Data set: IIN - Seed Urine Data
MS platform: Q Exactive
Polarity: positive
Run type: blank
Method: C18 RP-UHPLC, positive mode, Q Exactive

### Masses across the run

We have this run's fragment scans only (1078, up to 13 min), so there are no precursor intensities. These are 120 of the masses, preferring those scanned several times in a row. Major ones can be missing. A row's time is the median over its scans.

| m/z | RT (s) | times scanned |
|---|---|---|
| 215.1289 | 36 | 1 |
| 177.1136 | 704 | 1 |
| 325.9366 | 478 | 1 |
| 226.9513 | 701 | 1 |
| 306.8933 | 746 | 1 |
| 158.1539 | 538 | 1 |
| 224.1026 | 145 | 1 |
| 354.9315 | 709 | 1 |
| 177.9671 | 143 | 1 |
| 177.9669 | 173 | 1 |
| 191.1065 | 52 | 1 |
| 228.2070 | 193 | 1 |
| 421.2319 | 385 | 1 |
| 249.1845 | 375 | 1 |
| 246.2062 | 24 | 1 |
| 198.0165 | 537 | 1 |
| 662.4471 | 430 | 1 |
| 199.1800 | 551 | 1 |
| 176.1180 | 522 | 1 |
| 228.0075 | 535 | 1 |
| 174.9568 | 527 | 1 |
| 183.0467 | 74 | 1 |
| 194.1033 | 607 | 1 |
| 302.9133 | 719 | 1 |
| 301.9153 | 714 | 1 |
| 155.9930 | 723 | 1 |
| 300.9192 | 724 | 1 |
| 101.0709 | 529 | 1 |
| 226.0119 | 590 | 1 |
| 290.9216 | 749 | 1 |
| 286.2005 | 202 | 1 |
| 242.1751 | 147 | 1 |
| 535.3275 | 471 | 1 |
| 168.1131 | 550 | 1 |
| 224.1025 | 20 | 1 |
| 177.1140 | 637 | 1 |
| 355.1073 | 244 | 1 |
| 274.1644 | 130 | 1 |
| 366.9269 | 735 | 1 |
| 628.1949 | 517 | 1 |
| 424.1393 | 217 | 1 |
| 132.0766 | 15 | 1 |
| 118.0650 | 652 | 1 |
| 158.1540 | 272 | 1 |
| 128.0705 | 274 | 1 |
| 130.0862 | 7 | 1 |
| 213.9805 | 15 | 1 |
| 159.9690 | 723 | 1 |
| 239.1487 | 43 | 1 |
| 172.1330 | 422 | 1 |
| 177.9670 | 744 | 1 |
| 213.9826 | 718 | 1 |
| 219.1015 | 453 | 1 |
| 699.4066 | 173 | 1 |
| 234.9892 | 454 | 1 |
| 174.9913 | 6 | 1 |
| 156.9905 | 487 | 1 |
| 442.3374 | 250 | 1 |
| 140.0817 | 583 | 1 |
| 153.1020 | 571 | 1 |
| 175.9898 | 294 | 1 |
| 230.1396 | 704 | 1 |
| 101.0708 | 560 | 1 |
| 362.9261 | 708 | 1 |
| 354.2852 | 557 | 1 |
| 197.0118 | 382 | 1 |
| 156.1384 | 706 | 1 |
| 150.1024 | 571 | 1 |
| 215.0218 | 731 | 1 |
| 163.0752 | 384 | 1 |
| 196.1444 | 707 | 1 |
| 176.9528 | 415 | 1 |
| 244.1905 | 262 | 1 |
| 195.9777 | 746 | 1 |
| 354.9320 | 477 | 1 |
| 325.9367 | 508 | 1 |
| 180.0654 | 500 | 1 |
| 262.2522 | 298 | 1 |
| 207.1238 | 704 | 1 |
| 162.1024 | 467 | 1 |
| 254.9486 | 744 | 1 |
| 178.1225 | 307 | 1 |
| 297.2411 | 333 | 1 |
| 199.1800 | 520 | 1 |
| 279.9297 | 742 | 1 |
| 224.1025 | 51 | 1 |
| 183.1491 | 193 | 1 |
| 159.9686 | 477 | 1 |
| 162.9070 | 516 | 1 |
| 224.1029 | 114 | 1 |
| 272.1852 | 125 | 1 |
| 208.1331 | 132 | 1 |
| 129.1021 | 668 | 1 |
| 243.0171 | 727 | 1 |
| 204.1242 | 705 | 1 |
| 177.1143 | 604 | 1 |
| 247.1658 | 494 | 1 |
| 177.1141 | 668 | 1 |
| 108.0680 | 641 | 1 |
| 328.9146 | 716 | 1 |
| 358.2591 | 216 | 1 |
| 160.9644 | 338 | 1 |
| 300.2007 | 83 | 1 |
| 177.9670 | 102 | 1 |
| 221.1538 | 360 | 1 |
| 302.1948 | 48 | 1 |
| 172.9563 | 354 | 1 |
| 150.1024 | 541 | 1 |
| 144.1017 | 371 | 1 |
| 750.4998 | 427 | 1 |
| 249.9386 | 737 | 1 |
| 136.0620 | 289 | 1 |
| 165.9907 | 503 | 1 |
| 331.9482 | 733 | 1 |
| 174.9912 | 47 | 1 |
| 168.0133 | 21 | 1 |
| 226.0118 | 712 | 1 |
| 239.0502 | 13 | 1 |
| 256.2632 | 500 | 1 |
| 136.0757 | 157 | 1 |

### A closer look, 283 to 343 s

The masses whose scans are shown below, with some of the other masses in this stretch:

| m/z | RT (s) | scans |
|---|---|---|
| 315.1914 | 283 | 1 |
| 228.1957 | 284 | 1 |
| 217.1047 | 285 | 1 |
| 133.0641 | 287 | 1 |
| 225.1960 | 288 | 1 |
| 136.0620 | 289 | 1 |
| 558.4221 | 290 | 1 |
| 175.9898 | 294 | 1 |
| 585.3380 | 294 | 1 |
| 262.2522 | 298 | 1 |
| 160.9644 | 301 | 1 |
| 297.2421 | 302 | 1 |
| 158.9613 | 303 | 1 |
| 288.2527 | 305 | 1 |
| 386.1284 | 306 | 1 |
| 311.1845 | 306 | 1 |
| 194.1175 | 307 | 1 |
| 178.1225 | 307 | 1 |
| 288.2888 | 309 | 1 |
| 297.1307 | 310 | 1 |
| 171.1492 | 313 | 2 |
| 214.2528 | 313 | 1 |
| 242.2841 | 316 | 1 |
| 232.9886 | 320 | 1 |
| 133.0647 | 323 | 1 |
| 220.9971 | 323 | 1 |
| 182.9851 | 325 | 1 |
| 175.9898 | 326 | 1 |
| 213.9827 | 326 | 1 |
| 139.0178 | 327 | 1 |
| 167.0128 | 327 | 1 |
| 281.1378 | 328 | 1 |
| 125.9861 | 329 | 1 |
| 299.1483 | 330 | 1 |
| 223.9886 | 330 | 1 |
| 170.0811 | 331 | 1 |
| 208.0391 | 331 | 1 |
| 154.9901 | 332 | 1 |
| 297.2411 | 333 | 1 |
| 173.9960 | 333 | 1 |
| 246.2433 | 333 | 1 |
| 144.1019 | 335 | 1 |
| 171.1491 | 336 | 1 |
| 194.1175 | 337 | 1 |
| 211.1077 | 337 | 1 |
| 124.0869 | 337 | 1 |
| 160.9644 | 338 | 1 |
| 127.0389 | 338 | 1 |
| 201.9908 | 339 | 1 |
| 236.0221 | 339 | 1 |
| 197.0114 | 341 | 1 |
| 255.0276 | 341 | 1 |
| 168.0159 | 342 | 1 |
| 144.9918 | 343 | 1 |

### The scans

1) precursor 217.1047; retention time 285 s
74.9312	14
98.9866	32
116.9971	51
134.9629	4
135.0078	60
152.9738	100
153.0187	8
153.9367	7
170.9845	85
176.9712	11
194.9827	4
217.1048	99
Ion formula probably C14H17S+. May be an in-source fragment. Much of the strong signal is not assigned to this ion.

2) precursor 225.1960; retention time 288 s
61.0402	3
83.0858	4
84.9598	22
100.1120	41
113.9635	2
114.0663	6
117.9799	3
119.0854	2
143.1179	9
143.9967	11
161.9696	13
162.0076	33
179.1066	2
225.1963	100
[M+H]+ of C13H24N2O, probably Dicyclohexylurea, O=C(NC1CCCCC1)NC1CCCCC1.

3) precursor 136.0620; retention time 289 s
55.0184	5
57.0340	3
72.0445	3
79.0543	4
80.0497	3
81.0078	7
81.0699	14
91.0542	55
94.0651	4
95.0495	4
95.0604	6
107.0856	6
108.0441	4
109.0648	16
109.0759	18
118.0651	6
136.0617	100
Ion formula probably C5H6N5+. This spectrum alone may not be enough to confirm it.

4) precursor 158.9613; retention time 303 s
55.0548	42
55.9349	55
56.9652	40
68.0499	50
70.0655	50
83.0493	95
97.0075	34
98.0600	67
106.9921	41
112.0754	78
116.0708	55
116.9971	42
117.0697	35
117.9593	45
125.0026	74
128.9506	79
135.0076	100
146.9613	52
Reads as salt cluster ion. A better scan would help confirm this. Estimated probability 0.78.

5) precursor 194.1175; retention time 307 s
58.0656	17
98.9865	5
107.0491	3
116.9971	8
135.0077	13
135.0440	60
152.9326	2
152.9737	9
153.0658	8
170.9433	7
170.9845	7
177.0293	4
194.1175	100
C11H16NO2+; most likely C11H15NO2 as [M+H]+. No structure assigned. Estimated probability 0.93.
Assigned peaks:
58.0656 = C3H8N+
107.0491 = C7H7O+
135.0440 = C8H7O2+
194.1175 = C11H16NO2+ precursor
Structure candidates for C11H15NO2 [M+H]+, most likely first:
Butyl 4-aminobenzoate, CCCCOC(=O)c1ccc(N)cc1 (0.11)
1,3-Benzodioxolylbutanamine, CCC(N)Cc1ccc2c(c1)OCO2 (0.06)
none of these (0.83)

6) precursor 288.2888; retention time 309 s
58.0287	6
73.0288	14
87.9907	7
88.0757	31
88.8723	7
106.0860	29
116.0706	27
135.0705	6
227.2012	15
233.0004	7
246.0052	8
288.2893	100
Ion formula C17H38NO2+; adduct and structure open. Estimated probability 0.97.
Assigned peaks:
58.0287 = C2H4NO+
73.0288 = C3H5O2+
88.0757 = C4H10NO+
106.0860 = C4H12NO2+
288.2893 = C17H38NO2+ precursor

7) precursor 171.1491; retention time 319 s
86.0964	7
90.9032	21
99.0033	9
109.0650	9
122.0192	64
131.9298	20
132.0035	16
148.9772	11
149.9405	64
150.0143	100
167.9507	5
Ion formula C9H19N2O+; adduct and structure open. A better scan would help confirm this. Much of the strong signal is not assigned to this ion.

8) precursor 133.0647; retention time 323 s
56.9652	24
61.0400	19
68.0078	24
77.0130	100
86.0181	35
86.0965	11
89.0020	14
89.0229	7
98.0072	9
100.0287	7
Small ions: 86.0965 C5H12N+. No confident formula. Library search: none.

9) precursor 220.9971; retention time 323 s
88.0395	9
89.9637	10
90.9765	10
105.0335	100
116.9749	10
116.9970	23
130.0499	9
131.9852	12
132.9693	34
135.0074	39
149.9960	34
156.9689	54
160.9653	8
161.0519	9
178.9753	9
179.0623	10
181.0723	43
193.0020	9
Likely iron adduct ion: FeC3H9N4O4+. A better scan would help confirm this. Estimated probability 0.81.

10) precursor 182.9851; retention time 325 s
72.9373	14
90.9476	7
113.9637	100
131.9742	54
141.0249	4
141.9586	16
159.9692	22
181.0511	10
Reads as inorganic or metal-containing ion. Estimated probability 0.80.

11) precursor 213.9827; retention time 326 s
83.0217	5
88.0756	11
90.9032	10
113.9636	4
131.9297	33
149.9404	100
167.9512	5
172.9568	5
Reads as inorganic or metal-containing ion. Estimated probability 0.80.

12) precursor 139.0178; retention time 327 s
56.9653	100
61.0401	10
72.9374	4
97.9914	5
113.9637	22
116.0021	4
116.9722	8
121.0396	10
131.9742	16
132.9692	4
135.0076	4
Reads as inorganic or metal-containing ion. A better scan would help confirm this. Estimated probability 0.78.

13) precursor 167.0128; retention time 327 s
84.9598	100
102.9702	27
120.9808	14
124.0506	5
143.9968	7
Reads as inorganic or metal-containing ion. Estimated probability 0.80.

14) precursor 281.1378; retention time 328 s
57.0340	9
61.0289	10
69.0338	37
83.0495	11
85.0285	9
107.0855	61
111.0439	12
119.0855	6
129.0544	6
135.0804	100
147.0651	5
Ion formula C15H21O5+; adduct and structure open. Estimated probability 1.00.
Assigned peaks:
57.0340 = C3H5O+
61.0289 = C2H5O2+
69.0338 = C4H5O+
83.0495 = C5H7O+
85.0285 = C4H5O2+
107.0855 = C8H11+
111.0439 = C6H7O2+
119.0855 = C9H11+
129.0544 = C6H9O3+
135.0804 = C9H11O+
147.0651 = C6H11O4+
Structure candidates for C15H22O6 [M+H-H2O]+, most likely first:
Cc1ccc(C2OC(CO)C(O)C(C(O)CO)O2)cc1C (0.27)
Cc1ccc(C2OCC(O)C(C(O)C(O)CO)O2)cc1C (0.09)
Cc1ccc(C2OCC(O)C(C(O)C(O)CO)O2)c(C)c1 (0.07)
none of these (0.57)

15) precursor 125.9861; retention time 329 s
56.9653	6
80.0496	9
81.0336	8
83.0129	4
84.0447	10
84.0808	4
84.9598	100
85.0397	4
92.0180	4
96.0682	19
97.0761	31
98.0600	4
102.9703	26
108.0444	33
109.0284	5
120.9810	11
No confident formula. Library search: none.

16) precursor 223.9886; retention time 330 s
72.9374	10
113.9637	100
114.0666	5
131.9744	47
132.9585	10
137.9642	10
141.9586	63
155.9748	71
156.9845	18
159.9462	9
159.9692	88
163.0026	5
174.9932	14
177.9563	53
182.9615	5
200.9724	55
Reads as inorganic or metal-containing ion. Estimated probability 0.80.

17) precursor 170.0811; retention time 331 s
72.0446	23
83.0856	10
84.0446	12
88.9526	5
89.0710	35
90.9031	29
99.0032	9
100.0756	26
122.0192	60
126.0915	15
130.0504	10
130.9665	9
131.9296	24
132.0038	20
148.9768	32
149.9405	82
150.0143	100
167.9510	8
Ion formula C8H12NO3+; adduct and structure open. A better scan would help confirm this. Much of the strong signal is not assigned to this ion.

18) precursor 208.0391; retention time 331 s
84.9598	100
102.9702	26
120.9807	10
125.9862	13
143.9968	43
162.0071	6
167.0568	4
Likely calcium adduct ion: CaC7H10N3O2+. Estimated probability 0.80.

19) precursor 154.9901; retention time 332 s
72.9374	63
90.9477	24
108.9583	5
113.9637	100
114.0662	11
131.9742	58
Reads as inorganic or metal-containing ion. Estimated probability 0.80.

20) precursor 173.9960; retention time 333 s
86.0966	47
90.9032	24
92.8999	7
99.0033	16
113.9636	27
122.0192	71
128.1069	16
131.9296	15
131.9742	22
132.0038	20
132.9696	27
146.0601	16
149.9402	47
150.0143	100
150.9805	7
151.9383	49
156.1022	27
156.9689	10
Precursor loses NH3 to 156.9689. No confident formula. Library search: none.

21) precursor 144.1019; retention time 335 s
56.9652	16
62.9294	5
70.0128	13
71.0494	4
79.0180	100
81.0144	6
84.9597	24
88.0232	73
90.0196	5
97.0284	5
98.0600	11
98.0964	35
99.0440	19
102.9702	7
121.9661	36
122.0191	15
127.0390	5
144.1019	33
Ion formula C7H14NO2+; adduct and structure open.

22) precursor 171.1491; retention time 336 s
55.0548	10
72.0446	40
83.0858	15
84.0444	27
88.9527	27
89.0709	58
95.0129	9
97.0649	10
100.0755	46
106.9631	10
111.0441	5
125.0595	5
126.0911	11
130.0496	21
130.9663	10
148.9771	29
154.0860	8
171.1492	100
[M+H]+ of C9H18N2O; a weak lead is 3-Cyclohexyl-1,1-dimethylurea, CN(C)C(=O)NC1CCCCC1 or something close to it. Estimated probability 0.55.
Assigned peaks:
55.0548 = C4H7+
72.0446 = C3H6NO+
83.0858 = C6H11+
84.0444 = C4H6NO+
89.0709 = C3H9N2O+
97.0649 = C6H9O+
100.0755 = C5H10NO+
126.0911 = C7H12NO+
171.1492 = C9H19N2O+ precursor
Structure candidates for C9H18N2O [M+H]+, most likely first:
3-Cyclohexyl-1,1-dimethylurea, CN(C)C(=O)NC1CCCCC1 (0.43)
none of these (0.57)

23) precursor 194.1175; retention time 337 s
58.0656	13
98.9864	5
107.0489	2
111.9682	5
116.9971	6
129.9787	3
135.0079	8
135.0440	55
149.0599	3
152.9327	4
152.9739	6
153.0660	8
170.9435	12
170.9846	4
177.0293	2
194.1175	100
Ion formula C11H16NO2+; adduct and structure open. Estimated probability 0.96.
Assigned peaks:
58.0656 = C3H8N+
107.0489 = C7H7O+
135.0440 = C8H7O2+
149.0599 = C9H9O2+
194.1175 = C11H16NO2+ precursor

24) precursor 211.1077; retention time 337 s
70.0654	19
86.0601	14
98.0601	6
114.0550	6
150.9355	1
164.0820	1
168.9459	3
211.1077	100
[M+H]+ of C10H14N2O3; a weak lead is Cyclic-Pro-hyp, O=C1C2CC(O)CN2C(=O)C2CCCN12 or something close to it. Estimated probability 0.61.
Assigned peaks:
70.0654 = C4H8N+
86.0601 = C4H8NO+
98.0601 = C5H8NO+
114.0550 = C5H8NO2+
211.1077 = C10H15N2O3+ precursor

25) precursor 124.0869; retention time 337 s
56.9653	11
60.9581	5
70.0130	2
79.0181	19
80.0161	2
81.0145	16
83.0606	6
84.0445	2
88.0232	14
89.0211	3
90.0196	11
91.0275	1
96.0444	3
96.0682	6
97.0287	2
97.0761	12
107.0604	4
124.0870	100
Ion formula C6H10N3+; adduct and structure open.

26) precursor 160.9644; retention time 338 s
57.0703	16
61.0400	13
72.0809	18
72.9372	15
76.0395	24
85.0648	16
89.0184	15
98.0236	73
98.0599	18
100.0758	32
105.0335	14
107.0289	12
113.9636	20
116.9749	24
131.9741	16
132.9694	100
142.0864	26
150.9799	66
Precursor loses CO to 132.9694, CO2 to 116.9749. No confident formula. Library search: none.

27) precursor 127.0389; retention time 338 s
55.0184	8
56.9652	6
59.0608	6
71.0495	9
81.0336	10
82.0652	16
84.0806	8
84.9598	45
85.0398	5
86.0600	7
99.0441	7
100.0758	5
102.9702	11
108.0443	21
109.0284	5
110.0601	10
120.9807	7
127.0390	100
Precursor loses H2O to 109.0284, CO to 99.0441, CH2O2 to 81.0336. Small ions: 109.0284 C6H5O2+, 99.0441 C5H7O2+, 85.0398 C3H5N2O+, 81.0336 C5H5O+, 71.0495 C4H7O+, 55.0184 C3H3O+. No confident formula. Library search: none.

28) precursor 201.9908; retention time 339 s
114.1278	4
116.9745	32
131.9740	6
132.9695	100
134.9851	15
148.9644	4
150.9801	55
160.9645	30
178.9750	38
Reads as inorganic or metal-containing ion. Estimated probability 0.80.

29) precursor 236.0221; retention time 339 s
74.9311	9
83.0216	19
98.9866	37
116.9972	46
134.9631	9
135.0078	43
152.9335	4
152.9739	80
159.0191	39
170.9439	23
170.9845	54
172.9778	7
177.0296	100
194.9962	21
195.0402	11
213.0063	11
Likely calcium adduct ion: CaC7H8N4O3+. Estimated probability 0.57.

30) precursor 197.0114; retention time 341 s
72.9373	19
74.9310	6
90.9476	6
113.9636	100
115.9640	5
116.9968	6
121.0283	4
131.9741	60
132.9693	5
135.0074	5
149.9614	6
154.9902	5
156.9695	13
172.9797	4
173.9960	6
Reads as inorganic or metal-containing ion. Estimated probability 0.80.

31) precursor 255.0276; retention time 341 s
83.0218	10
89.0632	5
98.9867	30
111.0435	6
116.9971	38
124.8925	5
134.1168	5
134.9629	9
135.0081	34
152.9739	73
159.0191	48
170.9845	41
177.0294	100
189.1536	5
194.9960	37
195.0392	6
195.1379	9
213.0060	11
Formula candidates: C9H8ClN4O3+ 0.22. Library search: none.

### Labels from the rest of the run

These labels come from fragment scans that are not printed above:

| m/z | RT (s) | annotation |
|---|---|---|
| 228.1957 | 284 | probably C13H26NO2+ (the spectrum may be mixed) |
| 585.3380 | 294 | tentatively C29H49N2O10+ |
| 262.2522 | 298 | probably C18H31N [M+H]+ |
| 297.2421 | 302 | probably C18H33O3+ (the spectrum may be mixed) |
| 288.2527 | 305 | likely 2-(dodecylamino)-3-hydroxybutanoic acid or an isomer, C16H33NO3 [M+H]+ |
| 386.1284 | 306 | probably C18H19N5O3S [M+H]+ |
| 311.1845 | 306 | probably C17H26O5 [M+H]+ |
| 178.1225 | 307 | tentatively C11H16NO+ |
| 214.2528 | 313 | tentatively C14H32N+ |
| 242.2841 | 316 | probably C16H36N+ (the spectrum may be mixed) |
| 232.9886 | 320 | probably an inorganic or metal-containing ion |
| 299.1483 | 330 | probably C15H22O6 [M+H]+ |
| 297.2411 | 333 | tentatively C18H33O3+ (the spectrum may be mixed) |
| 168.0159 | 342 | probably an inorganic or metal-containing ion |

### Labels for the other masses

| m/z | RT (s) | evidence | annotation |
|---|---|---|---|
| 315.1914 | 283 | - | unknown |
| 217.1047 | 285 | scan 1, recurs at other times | tentatively C14H17S+ (the spectrum may be mixed) (perhaps background, or a peak's tail) |
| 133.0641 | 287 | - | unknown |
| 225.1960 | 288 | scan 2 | likely Dicyclohexylurea, C13H24N2O [M+H]+, usually a lab contaminant |
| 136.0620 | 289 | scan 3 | tentatively C5H6N5+ |
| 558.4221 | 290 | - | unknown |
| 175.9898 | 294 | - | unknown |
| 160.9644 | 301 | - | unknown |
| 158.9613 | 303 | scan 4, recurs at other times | probably a salt cluster ion (perhaps background, or a peak's tail) |
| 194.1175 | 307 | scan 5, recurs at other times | probably C11H15NO2 [M+H]+ (perhaps background, or a peak's tail) |
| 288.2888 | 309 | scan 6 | C17H38NO2+ |
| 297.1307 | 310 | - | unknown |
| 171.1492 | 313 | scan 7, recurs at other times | probably C9H19N2O+ (the spectrum may be mixed) (perhaps background, or a peak's tail) |
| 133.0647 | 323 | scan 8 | unknown |
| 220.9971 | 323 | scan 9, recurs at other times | probably an iron adduct ion (perhaps background, or a peak's tail) |
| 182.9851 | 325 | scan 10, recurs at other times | probably an inorganic or metal-containing ion (perhaps background, or a peak's tail) |
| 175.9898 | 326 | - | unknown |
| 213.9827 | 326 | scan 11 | probably an inorganic or metal-containing ion |
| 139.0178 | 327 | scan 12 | probably an inorganic or metal-containing ion |
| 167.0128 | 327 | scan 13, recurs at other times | probably an inorganic or metal-containing ion (perhaps background, or a peak's tail) |
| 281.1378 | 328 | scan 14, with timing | probably [M+H-H2O]+ of the molecule that gives 299.1483 (C15H22O6) |
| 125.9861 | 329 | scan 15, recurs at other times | unknown (perhaps background, or a peak's tail) |
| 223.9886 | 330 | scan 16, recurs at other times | probably an inorganic or metal-containing ion (perhaps background, or a peak's tail) |
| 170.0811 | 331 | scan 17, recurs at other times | probably C8H12NO3+ (the spectrum may be mixed) (perhaps background, or a peak's tail) |
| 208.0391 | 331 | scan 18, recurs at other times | probably a calcium adduct ion (perhaps background, or a peak's tail) |
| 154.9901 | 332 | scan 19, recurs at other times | probably an inorganic or metal-containing ion (perhaps background, or a peak's tail) |
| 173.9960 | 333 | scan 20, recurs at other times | unknown (perhaps background, or a peak's tail) |
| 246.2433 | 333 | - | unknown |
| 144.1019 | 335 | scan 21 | probably C7H14NO2+ |
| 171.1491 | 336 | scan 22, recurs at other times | tentatively 3-Cyclohexyl-1,1-dimethylurea or an isomer, C9H18N2O [M+H]+ (perhaps background, or a peak's tail) |
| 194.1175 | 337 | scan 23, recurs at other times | C11H16NO2+ (perhaps background, or a peak's tail) |
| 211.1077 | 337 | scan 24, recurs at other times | tentatively Cyclic-Pro-hyp or an isomer, C10H14N2O3 [M+H]+ (perhaps background, or a peak's tail) |
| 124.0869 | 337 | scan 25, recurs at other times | probably C6H10N3+ (perhaps background, or a peak's tail) |
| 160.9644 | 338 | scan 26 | unknown |
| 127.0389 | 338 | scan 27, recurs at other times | unknown (perhaps background, or a peak's tail) |
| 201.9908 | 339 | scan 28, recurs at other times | probably an inorganic or metal-containing ion (perhaps background, or a peak's tail) |
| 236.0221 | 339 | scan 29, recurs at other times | probably a calcium adduct ion (perhaps background, or a peak's tail) |
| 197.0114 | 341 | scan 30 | probably an inorganic or metal-containing ion |
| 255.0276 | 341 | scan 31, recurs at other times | unknown (perhaps background, or a peak's tail) |
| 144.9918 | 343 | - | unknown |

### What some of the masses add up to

- At 330 s, 2 masses probably come from one molecule, C15H22O6: 299.1483 [M+H]+ and 281.1378 [M+H-H2O]+.